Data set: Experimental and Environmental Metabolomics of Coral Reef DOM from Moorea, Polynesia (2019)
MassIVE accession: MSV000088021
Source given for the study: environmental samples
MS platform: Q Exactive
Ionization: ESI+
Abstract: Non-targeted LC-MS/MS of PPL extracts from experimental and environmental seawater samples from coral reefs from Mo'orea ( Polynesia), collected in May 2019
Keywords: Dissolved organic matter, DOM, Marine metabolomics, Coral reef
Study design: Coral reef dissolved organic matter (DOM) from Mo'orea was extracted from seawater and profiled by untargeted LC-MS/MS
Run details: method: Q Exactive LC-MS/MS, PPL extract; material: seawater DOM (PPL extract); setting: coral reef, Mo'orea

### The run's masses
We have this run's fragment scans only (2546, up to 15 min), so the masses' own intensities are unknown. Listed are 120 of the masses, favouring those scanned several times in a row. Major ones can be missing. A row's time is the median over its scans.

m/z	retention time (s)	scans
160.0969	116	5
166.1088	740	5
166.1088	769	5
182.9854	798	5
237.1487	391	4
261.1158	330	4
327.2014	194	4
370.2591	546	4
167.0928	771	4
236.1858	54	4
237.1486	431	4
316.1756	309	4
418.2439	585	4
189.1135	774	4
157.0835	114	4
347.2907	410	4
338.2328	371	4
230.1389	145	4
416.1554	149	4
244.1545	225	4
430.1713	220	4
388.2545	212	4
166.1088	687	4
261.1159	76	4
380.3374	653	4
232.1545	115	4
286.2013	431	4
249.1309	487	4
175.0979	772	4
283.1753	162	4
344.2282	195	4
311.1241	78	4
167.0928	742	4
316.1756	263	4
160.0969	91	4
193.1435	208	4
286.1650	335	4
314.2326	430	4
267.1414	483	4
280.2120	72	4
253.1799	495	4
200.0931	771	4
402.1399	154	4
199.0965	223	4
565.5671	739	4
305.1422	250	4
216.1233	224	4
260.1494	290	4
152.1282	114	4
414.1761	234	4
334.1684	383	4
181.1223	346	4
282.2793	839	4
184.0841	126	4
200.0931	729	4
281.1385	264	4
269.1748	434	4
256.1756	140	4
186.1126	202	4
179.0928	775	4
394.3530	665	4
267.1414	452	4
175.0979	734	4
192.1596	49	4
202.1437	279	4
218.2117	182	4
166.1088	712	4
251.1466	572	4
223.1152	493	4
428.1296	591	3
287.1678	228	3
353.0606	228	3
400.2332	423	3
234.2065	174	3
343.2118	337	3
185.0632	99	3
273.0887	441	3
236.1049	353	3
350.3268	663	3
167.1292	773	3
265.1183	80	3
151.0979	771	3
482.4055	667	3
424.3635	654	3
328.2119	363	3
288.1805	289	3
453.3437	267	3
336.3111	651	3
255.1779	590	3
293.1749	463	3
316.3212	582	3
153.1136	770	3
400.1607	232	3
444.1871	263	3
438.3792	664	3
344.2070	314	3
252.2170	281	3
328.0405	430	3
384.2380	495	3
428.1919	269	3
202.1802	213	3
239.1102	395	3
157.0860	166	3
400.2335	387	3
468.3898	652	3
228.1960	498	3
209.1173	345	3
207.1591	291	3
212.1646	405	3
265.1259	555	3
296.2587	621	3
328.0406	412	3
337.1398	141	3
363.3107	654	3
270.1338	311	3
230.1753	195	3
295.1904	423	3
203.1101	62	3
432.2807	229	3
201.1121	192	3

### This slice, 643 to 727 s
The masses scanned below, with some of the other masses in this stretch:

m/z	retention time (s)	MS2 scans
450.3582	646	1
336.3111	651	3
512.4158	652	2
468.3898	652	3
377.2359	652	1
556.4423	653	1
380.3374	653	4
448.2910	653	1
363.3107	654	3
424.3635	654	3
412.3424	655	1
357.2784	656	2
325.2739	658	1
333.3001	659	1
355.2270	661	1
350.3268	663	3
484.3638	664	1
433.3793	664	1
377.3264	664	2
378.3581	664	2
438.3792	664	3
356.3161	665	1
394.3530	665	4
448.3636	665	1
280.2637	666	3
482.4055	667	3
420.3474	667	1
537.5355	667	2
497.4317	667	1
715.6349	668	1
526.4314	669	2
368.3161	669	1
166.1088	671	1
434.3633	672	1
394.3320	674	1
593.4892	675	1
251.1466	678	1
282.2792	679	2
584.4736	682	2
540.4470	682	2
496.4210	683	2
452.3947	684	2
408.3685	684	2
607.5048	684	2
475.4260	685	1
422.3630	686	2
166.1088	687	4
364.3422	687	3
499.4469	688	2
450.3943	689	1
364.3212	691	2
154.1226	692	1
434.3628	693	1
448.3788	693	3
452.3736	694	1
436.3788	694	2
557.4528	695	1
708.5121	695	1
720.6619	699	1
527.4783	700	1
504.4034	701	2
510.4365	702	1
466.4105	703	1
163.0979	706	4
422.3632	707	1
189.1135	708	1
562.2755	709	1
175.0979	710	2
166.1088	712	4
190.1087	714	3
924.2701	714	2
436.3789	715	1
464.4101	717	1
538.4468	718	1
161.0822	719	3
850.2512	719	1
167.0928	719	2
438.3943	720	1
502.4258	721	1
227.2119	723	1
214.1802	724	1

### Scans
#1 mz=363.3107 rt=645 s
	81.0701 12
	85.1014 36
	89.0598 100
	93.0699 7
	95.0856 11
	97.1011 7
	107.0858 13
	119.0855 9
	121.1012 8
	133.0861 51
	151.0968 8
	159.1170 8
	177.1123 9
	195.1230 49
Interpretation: [M+H]+ of C20H42O5; a weak lead is 3,6,9,12-Tetraoxatetracosan-1-ol, CCCCCCCCCCCCOCCOCCOCCOCCO or something close to it. Estimated probability 0.57. Likely class: Organooxygen compounds.
Peak formulas, by exact mass:
  m/z 195.1230 C8H19O5+
  m/z 159.1170 C12H15+
  m/z 151.0968 C6H15O4+
  m/z 119.0855 C9H11+
  m/z 107.0858 C8H11+
  m/z 97.1011 C7H13+
  m/z 95.0856 C7H11+
  m/z 93.0699 C7H9+
  m/z 85.1014 C6H13+
  m/z 81.0701 C6H9+
Ranked candidates for C20H42O5 [M+H]+:
  3,6,9,12-Tetraoxatetracosan-1-ol, CCCCCCCCCCCCOCCOCCOCCOCCO (0.30)
  2-[2-[2-[2-(3-methylundecoxy)ethoxy]ethoxy]ethoxy]ethanol, CCCCCCCCC(C)CCOCCOCCOCCOCCO (0.03)
  something else (0.67)

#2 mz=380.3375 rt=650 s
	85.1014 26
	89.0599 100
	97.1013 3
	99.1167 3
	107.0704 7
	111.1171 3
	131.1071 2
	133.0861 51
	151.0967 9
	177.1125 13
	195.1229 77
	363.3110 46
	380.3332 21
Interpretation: Elutes with scan 1, and together they fit one molecule, C20H42O5, as [M+H]+ there and [M+NH4]+ here. [M+NH4]+ of C20H42O5; probably 3,6,9,12-Tetraoxatetracosan-1-ol, CCCCCCCCCCCCOCCOCCOCCOCCO or a near isomer. Estimated probability 0.83. Likely class: Organooxygen compounds.
Peak formulas, by exact mass:
  m/z 380.3332 precursor
  m/z 363.3110 C20H43O5+ (NH3 lost)
  m/z 195.1229 C8H19O5+
  m/z 151.0967 C6H15O4+
  m/z 107.0704 C4H11O3+
  m/z 85.1014 C6H13+

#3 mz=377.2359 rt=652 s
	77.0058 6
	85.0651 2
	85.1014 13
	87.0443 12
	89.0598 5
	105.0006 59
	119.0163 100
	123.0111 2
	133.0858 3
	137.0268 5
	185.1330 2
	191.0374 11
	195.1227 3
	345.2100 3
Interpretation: Ion C19H37O5S+, likely [M+H]+ of C19H36O5S; structure open. Estimated probability 0.91. Likely class: Carboxylic acids and derivatives.
Peak formulas, by exact mass:
  m/z 191.0374 C7H11O4S+
  m/z 137.0268 C4H9O3S+
  m/z 119.0163 C4H7O2S+
  m/z 105.0006 C3H5O2S+
  m/z 87.0443 C4H7O2+
  m/z 85.1014 C6H13+
  m/z 77.0058 C2H5OS+

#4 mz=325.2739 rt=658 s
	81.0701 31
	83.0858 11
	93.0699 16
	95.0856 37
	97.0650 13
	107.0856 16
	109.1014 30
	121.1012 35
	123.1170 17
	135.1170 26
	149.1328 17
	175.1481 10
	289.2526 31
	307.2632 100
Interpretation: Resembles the [M+H]+ spectrum of FA 20:2 (m/z 309.2788); the precursor differs by +O. So [M+H]+ of C20H36O3. Most simply an extra oxygen (hydroxylated or oxidized form), position undetermined. The formula is firmer than the structure.
Peak formulas, by exact mass:
  m/z 307.2632 C20H35O2+ (H2O lost)
  m/z 289.2526 C20H33O+ (2 H2O lost)
  m/z 175.1481 C13H19+
  m/z 149.1328 C11H17+
  m/z 135.1170 C10H15+
  m/z 123.1170 C9H15+
  m/z 109.1014 C8H13+
  m/z 107.0856 C8H11+
  m/z 97.0650 C6H9O+
  m/z 95.0856 C7H11+
  m/z 93.0699 C7H9+
  m/z 83.0858 C6H11+
  m/z 81.0701 C6H9+

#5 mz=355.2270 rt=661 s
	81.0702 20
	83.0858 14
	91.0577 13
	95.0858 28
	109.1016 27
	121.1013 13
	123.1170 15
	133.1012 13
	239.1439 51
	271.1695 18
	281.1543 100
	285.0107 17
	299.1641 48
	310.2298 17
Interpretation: Composition C23H31O3+; not identified further. Estimated probability 0.99.
Peak formulas, by exact mass:
  m/z 310.2298 C22H30O+•
  m/z 299.1641 C19H23O3+ (C4H8 lost)
  m/z 281.1543 C19H21O2+ (C4H10O lost)
  m/z 271.1695 C18H23O2+ (C5H8O lost)
  m/z 239.1439 C17H19O+
  m/z 133.1012 C10H13+
  m/z 123.1170 C9H15+
  m/z 109.1016 C8H13+
  m/z 95.0858 C7H11+
  m/z 83.0858 C6H11+
  m/z 81.0702 C6H9+

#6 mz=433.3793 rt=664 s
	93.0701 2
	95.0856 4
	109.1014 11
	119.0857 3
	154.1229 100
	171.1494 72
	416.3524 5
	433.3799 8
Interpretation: Composition C27H49N2O2+; not identified further. Estimated probability 0.99.
Peak formulas, by exact mass:
  m/z 433.3799 precursor
  m/z 416.3524 C27H46NO2+ (NH3 lost)
  m/z 171.1494 C9H19N2O+
  m/z 154.1229 C9H16NO+
  m/z 109.1014 C8H13+
  m/z 95.0856 C7H11+

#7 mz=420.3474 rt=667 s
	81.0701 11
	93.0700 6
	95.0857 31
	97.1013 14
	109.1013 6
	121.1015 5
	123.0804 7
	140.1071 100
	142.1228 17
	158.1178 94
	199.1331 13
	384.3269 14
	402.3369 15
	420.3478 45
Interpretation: Level 3: related to FA 18:2 amide of gamma-aminobutyric acid, with +C4H6 (+54.0470 Da). Ion C26H46NO3+, neutral C26H45NO3. The link is tentative.
Peak formulas, by exact mass:
  m/z 420.3478 precursor
  m/z 158.1178 C8H16NO2+
  m/z 140.1071 C8H14NO+
  m/z 109.1013 C8H13+
  m/z 97.1013 C7H13+
  m/z 95.0857 C7H11+
  m/z 93.0700 C7H9+
  m/z 81.0701 C6H9+

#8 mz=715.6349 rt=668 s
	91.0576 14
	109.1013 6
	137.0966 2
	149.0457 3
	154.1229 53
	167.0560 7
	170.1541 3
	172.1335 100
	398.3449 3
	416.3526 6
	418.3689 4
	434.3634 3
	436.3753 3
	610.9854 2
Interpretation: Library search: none. Ranked ion formulas (unconfirmed): C45H83N2O4+, score 0.52. If C45H83N2O4+: fragments: 416.3526 C27H46NO2+, 172.1335 C9H18NO2+, 154.1229 C9H16NO+, 109.1013 C8H13+.

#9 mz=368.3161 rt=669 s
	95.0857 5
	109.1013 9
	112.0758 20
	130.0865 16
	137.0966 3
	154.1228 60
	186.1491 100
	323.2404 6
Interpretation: Ion C22H42NO3+, likely [M+H]+ of C22H41NO3; structure open. Estimated probability 0.96.
Peak formulas, by exact mass:
  m/z 186.1491 C10H20NO2+
  m/z 154.1228 C9H16NO+
  m/z 130.0865 C6H12NO2+
  m/z 112.0758 C6H10NO+
  m/z 109.1013 C8H13+
  m/z 95.0857 C7H11+

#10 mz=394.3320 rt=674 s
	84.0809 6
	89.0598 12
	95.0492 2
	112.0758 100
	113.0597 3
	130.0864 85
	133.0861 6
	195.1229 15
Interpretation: Ion C24H44NO3+, likely [M+H]+ of C24H43NO3; structure open. Estimated probability 0.85.
Peak formulas, by exact mass:
  m/z 130.0864 C6H12NO2+
  m/z 112.0758 C6H10NO+
  m/z 84.0809 C5H10N+

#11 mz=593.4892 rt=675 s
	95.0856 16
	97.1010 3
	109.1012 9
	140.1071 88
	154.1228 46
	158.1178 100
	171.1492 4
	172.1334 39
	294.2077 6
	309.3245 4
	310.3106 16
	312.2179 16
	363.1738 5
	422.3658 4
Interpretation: Precursor ion composition C35H65N2O5+; no structure assigned.
Peak formulas, by exact mass:
  m/z 312.2179 C17H30NO4+
  m/z 310.3106 C20H40NO+
  m/z 172.1334 C9H18NO2+
  m/z 171.1492 C9H19N2O+
  m/z 158.1178 C8H16NO2+
  m/z 154.1228 C9H16NO+
  m/z 140.1071 C8H14NO+
  m/z 109.1012 C8H13+
  m/z 95.0856 C7H11+

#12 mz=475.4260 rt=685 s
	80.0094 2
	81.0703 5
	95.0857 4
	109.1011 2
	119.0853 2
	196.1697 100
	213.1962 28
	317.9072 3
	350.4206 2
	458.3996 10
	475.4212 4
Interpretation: Composition C30H55N2O2+; not identified further. Estimated probability 0.92.
Peak formulas, by exact mass:
  m/z 475.4212 precursor
  m/z 458.3996 C30H52NO2+ (NH3 lost)
  m/z 213.1962 C12H25N2O+
  m/z 196.1697 C12H22NO+
  m/z 95.0857 C7H11+
  m/z 81.0703 C6H9+

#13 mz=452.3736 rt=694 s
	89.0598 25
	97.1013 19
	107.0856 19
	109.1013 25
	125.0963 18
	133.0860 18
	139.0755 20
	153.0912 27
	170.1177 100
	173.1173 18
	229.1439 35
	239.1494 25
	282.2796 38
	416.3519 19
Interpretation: Composition C27H50NO4+; not identified further. Estimated probability 0.91.
Peak formulas, by exact mass:
  m/z 416.3519 C27H46NO2+ (2 H2O lost)
  m/z 282.2796 C18H36NO+
  m/z 229.1439 C12H21O4+
  m/z 173.1173 C9H17O3+
  m/z 170.1177 C9H16NO2+
  m/z 153.0912 C9H13O2+
  m/z 139.0755 C8H11O2+
  m/z 125.0963 C8H13O+
  m/z 109.1013 C8H13+
  m/z 107.0856 C8H11+
  m/z 97.1013 C7H13+

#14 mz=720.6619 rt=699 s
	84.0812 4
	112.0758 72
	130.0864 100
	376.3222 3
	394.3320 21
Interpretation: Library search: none. Ranked ion formulas (unconfirmed): C44H86N3O4+, score 0.32. Small ions: 130.0864 C6H12NO2+, 112.0758 C6H10NO+.

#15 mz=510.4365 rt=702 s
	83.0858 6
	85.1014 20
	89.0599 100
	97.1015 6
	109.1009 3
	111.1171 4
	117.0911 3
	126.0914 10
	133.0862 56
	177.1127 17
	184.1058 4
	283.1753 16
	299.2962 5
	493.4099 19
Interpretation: Ion C27H60NO7+, likely [M+NH4]+ of C27H56O7; structure open. Estimated probability 0.97. Likely class: Organooxygen compounds.
Peak formulas, by exact mass:
  m/z 493.4099 C27H57O7+ (NH3 lost)
  m/z 283.1753 C12H27O7+
  m/z 111.1171 C8H15+
  m/z 97.1015 C7H13+
  m/z 85.1014 C6H13+
  m/z 83.0858 C6H11+
Ranked candidates for C27H56O7 [M+NH4]+:
  CCCCCCCCCCCCCCCOCCOCCOCCOCCOCCOCCO (0.50)
  something else (0.50)

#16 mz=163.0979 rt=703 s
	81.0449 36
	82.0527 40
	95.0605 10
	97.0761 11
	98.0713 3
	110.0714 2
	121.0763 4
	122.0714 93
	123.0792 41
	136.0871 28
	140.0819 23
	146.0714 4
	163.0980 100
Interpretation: Composition C8H11N4+; not identified further. Estimated probability 1.00.
Peak formulas, by exact mass:
  m/z 163.0980 precursor
  m/z 136.0871 C7H10N3+ (HCN lost)
  m/z 122.0714 C6H8N3+ (C2H3N lost)
  m/z 121.0763 C7H9N2+ (CH2N2 lost)
  m/z 97.0761 C5H9N2+ (C3H2N2 lost)
  m/z 95.0605 C5H7N2+ (C3H4N2 lost)
  m/z 81.0449 C4H5N2+ (C4H6N2 lost)

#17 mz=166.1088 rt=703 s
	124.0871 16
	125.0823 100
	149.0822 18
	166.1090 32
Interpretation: Composition C7H12N5+; not identified further. Estimated probability 1.00.
Peak formulas, by exact mass:
  m/z 166.1090 precursor
  m/z 149.0822 C7H9N4+ (NH3 lost)
  m/z 125.0823 C5H9N4+ (C2H3N lost)
  m/z 124.0871 C6H10N3+ (CH2N2 lost)

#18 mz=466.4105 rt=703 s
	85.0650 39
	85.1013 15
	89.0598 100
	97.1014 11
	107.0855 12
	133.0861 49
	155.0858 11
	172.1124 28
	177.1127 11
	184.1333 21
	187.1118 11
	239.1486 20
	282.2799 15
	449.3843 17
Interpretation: Composition C25H56NO6+; not identified further. Estimated probability 1.00.
Peak formulas, by exact mass:
  m/z 449.3843 C25H53O6+ (NH3 lost)
  m/z 239.1486 C10H23O6+
  m/z 184.1333 C10H18NO2+
  m/z 107.0855 C8H11+
  m/z 97.1014 C7H13+
  m/z 85.1013 C6H13+
  m/z 85.0650 C5H9O+

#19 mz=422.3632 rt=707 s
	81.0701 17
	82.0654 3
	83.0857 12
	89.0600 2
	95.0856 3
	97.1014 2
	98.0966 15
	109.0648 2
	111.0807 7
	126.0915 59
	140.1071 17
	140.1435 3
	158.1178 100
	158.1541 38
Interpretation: Ion C26H48NO3+, likely [M+H]+ of C26H47NO3; structure open. Estimated probability 0.78.
Peak formulas, by exact mass:
  m/z 158.1541 C9H20NO+
  m/z 158.1178 C8H16NO2+
  m/z 140.1071 C8H14NO+
  m/z 126.0915 C7H12NO+
  m/z 111.0807 C7H11O+
  m/z 98.0966 C6H12N+
  m/z 83.0857 C6H11+
  m/z 81.0701 C6H9+

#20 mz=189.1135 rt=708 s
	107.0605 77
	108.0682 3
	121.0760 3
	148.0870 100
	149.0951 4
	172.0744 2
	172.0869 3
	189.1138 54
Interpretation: Composition C10H13N4+; not identified further. Estimated probability 0.99.
Peak formulas, by exact mass:
  m/z 189.1138 precursor
  m/z 148.0870 C8H10N3+ (C2H3N lost)
  m/z 107.0605 C6H7N2+ (C4H6N2 lost)

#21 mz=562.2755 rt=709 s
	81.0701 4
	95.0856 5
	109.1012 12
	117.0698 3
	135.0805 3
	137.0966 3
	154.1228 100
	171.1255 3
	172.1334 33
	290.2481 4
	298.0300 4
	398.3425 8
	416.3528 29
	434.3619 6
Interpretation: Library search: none. No formula scored well. Small ions: 172.1334 C9H18NO2+, 154.1228 C9H16NO+, 109.1012 C8H13+, 95.0856 C7H11+.

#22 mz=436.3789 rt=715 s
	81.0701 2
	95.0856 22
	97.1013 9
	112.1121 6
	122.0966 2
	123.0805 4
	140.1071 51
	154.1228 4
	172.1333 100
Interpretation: Ion C27H50NO3+, likely [M+H]+ of C27H49NO3; structure open. Estimated probability 0.97.
Peak formulas, by exact mass:
  m/z 172.1333 C9H18NO2+
  m/z 140.1071 C8H14NO+
  m/z 112.1121 C7H14N+
  m/z 97.1013 C7H13+
  m/z 95.0856 C7H11+

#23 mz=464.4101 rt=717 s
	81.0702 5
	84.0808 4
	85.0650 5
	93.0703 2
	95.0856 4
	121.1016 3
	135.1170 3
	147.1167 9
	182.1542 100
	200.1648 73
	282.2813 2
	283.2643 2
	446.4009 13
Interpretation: Composition C29H54NO3+; not identified further. Estimated probability 0.91.
Peak formulas, by exact mass:
  m/z 446.4009 C29H52NO2+ (H2O lost)
  m/z 200.1648 C11H22NO2+
  m/z 182.1542 C11H20NO+
  m/z 147.1167 C11H15+
  m/z 95.0856 C7H11+
  m/z 85.0650 C5H9O+
  m/z 81.0702 C6H9+

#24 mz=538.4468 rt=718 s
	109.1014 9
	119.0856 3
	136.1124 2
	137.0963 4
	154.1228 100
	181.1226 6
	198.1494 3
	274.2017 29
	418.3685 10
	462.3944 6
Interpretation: Composition C32H60NO5+; not identified further. Estimated probability 0.99.
Peak formulas, by exact mass:
  m/z 462.3944 C29H52NO3+ (C3H8O2 lost)
  m/z 418.3685 C27H48NO2+
  m/z 274.2017 C14H28NO4+
  m/z 181.1226 C11H17O2+
  m/z 154.1228 C9H16NO+
  m/z 137.0963 C9H13O+
  m/z 109.1014 C8H13+

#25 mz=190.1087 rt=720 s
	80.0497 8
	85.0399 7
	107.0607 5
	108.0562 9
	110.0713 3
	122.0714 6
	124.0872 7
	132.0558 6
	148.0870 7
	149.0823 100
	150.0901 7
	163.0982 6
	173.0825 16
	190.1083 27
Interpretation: Composition C9H12N5+; not identified further. Estimated probability 0.99.
Peak formulas, by exact mass:
  m/z 190.1083 precursor
  m/z 173.0825 C9H9N4+ (NH3 lost)
  m/z 163.0982 C8H11N4+ (HCN lost)
  m/z 149.0823 C7H9N4+ (C2H3N lost)
  m/z 148.0870 C8H10N3+ (CH2N2 lost)
  m/z 132.0558 C7H6N3+ (C2H6N2 lost)
  m/z 124.0872 C6H10N3+ (C3H2N2 lost)
  m/z 122.0714 C6H8N3+ (C3H4N2 lost)
  m/z 108.0562 C5H6N3+ (C4H6N2 lost)
  m/z 107.0607 C6H7N2+ (C3H5N3 lost)
  m/z 80.0497 C5H6N+

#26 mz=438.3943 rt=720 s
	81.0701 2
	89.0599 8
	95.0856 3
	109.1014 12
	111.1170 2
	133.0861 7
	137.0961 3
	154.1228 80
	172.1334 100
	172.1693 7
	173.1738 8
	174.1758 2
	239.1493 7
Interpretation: Ion C27H52NO3+, likely [M+H]+ of C27H51NO3; structure open. Estimated probability 0.94.
Peak formulas, by exact mass:
  m/z 172.1693 C10H22NO+
  m/z 172.1334 C9H18NO2+
  m/z 154.1228 C9H16NO+
  m/z 109.1014 C8H13+
Ranked candidates for C27H51NO3 [M+H]+:
  CCCCCCCCCCCCCCCCCC(=O)NCC1(CC(=O)O)CCCCC1 (in silico) (0.21)
  something else (0.79)

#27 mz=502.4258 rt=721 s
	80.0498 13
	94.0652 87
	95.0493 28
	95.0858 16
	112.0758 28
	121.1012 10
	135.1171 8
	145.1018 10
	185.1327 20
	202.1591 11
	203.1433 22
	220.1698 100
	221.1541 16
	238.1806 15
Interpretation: Composition C32H56NO3+; not identified further. Estimated probability 0.94.
Peak formulas, by exact mass:
  m/z 238.1806 C14H24NO2+
  m/z 221.1541 C14H21O2+
  m/z 220.1698 C14H22NO+
  m/z 203.1433 C14H19O+
  m/z 202.1591 C14H20N+
  m/z 185.1327 C14H17+
  m/z 145.1018 C11H13+
  m/z 135.1171 C10H15+
  m/z 112.0758 C6H10NO+
  m/z 95.0858 C7H11+
  m/z 95.0493 C6H7O+
  m/z 94.0652 C6H8N+
  m/z 80.0498 C5H6N+

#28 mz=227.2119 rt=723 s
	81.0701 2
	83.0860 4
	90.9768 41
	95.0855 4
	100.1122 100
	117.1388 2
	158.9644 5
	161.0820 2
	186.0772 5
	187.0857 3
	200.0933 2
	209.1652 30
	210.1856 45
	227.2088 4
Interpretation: Ion C13H27N2O+, likely [M+H]+ of C13H26N2O; structure open. Estimated probability 0.82.
Peak formulas, by exact mass:
  m/z 210.1856 C13H24NO+ (NH3 lost)
  m/z 100.1122 C6H14N+
  m/z 83.0860 C6H11+

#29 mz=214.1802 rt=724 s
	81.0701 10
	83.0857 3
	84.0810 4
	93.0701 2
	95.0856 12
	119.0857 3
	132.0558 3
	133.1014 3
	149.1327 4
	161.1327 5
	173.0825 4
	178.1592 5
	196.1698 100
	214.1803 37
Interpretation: Ion C12H24NO2+, likely [M+H]+ of C12H23NO2; structure open. Estimated probability 0.88.
Peak formulas, by exact mass:
  m/z 214.1803 precursor
  m/z 196.1698 C12H22NO+ (H2O lost)
  m/z 178.1592 C12H20N+ (2 H2O lost)
  m/z 161.1327 C12H17+ (2 H2O + NH3 lost)
  m/z 149.1327 C11H17+
  m/z 95.0856 C7H11+
  m/z 81.0701 C6H9+
Ranked candidates for C12H23NO2 [M+H]+:
  12-aminododec-5-enoic acid, NCCCCCCC=CCCCC(=O)O (0.10)
  something else (0.90)

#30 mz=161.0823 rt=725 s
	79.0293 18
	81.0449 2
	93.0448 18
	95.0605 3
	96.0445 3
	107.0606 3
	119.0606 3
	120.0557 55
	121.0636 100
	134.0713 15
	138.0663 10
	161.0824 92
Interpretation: Composition C8H9N4+; not identified further. Estimated probability 1.00.
Peak formulas, by exact mass:
  m/z 161.0824 precursor
  m/z 134.0713 C7H8N3+ (HCN lost)
  m/z 121.0636 C6H7N3+•
  m/z 120.0557 C6H6N3+ (C2H3N lost)
  m/z 93.0448 C5H5N2+ (C3H4N2 lost)
  m/z 79.0293 C4H3N2+ (C4H6N2 lost)

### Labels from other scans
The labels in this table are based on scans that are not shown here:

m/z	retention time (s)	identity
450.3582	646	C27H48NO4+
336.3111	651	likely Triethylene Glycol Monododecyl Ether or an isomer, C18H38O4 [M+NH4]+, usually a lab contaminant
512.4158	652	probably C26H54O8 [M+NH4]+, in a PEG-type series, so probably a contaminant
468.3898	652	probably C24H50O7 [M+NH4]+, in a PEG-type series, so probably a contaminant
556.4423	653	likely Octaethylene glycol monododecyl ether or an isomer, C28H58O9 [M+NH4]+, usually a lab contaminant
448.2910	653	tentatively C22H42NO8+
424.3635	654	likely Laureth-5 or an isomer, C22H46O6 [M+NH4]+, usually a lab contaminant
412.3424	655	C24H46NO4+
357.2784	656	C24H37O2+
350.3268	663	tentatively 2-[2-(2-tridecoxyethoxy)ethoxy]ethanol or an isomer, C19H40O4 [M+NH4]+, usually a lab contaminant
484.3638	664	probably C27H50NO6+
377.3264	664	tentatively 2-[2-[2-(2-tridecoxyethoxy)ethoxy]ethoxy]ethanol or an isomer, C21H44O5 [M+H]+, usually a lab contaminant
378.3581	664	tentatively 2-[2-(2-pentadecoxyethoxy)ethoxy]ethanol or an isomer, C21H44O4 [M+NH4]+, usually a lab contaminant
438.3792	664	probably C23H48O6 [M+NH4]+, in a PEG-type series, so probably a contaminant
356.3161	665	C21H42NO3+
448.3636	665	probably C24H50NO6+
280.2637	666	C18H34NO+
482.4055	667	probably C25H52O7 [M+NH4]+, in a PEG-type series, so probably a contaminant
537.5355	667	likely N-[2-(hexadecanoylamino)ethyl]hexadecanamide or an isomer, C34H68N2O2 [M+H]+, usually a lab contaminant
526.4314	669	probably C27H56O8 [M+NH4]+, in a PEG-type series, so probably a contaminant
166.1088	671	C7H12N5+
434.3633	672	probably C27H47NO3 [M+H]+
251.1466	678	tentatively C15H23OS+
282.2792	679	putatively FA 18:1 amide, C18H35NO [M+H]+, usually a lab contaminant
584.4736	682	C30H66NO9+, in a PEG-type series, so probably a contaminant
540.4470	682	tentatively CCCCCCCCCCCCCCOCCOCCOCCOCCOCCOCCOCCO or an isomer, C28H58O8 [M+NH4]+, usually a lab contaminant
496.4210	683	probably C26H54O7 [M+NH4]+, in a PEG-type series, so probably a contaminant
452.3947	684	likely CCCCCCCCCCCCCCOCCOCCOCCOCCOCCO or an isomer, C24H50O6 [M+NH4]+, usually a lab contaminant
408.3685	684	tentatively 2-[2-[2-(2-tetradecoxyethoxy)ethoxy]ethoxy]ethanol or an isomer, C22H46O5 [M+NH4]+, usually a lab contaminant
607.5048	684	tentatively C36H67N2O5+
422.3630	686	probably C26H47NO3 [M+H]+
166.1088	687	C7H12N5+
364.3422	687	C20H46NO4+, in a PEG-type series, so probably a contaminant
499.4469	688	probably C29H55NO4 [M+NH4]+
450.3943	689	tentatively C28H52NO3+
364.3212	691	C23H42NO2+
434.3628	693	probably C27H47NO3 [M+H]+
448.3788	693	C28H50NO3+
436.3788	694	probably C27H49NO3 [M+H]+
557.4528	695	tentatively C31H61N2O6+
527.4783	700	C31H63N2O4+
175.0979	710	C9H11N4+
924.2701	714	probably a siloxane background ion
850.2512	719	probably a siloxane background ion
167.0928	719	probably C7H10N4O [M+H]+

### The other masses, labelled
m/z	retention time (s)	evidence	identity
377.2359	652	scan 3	probably C19H36O5S [M+H]+
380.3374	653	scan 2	likely 3,6,9,12-Tetraoxatetracosan-1-ol or an isomer, C20H42O5 [M+NH4]+, usually a lab contaminant
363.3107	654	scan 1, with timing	probably [M+H]+ of the molecule that gives 380.3374 (likely 3,6,9,12-Tetraoxatetracosan-1-ol or an isomer), usually a lab contaminant
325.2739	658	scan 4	probably C20H36O3 [M+H]+
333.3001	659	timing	probably [M+H]+ of the molecule that gives 350.3268 (tentatively 2-[2-(2-tridecoxyethoxy)ethoxy]ethanol or an isomer), usually a lab contaminant
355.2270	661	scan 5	C23H31O3+
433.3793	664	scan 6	C27H49N2O2+
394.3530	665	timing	probably [M+NH4]+ of the molecule that gives 377.3264 (C21H44O5), usually a lab contaminant
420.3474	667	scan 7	C26H46NO3+
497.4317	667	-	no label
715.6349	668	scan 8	no label
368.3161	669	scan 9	probably C22H41NO3 [M+H]+
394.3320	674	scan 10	probably C24H43NO3 [M+H]+
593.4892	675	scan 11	C35H65N2O5+
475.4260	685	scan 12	C30H55N2O2+
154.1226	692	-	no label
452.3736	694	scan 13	C27H50NO4+
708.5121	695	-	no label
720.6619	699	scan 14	no label
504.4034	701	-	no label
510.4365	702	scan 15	probably C27H56O7 [M+NH4]+
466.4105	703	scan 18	C25H56NO6+
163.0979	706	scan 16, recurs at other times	C8H11N4+ (perhaps background, or a peak's tail)
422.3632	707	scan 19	probably C26H47NO3 [M+H]+
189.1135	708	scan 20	C10H13N4+
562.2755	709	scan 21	no label
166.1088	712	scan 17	C7H12N5+
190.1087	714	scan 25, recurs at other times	C9H12N5+ (perhaps background, or a peak's tail)
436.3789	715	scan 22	probably C27H49NO3 [M+H]+
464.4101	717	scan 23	C29H54NO3+
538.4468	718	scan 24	C32H60NO5+
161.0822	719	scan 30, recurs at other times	C8H9N4+ (perhaps background, or a peak's tail)
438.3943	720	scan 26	probably C27H51NO3 [M+H]+
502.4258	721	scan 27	C32H56NO3+
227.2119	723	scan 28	probably C13H26N2O [M+H]+
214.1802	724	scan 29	probably C12H23NO2 [M+H]+

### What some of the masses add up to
- At 653 s, 2 masses probably come from one molecule, likely 3,6,9,12-Tetraoxatetracosan-1-ol or an isomer (C20H42O5), usually a lab contaminant: 380.3374 [M+NH4]+ and 363.3107 [M+H]+.
- At 663 s, 2 masses probably come from one molecule, tentatively 2-[2-(2-tridecoxyethoxy)ethoxy]ethanol or an isomer (C19H40O4), usually a lab contaminant: 350.3268 [M+NH4]+ and 333.3001 [M+H]+.
- At 664 s, 2 masses probably come from one molecule, tentatively 2-[2-[2-(2-tridecoxyethoxy)ethoxy]ethoxy]ethanol or an isomer (C21H44O5), usually a lab contaminant: 377.3264 [M+H]+ and 394.3530 [M+NH4]+.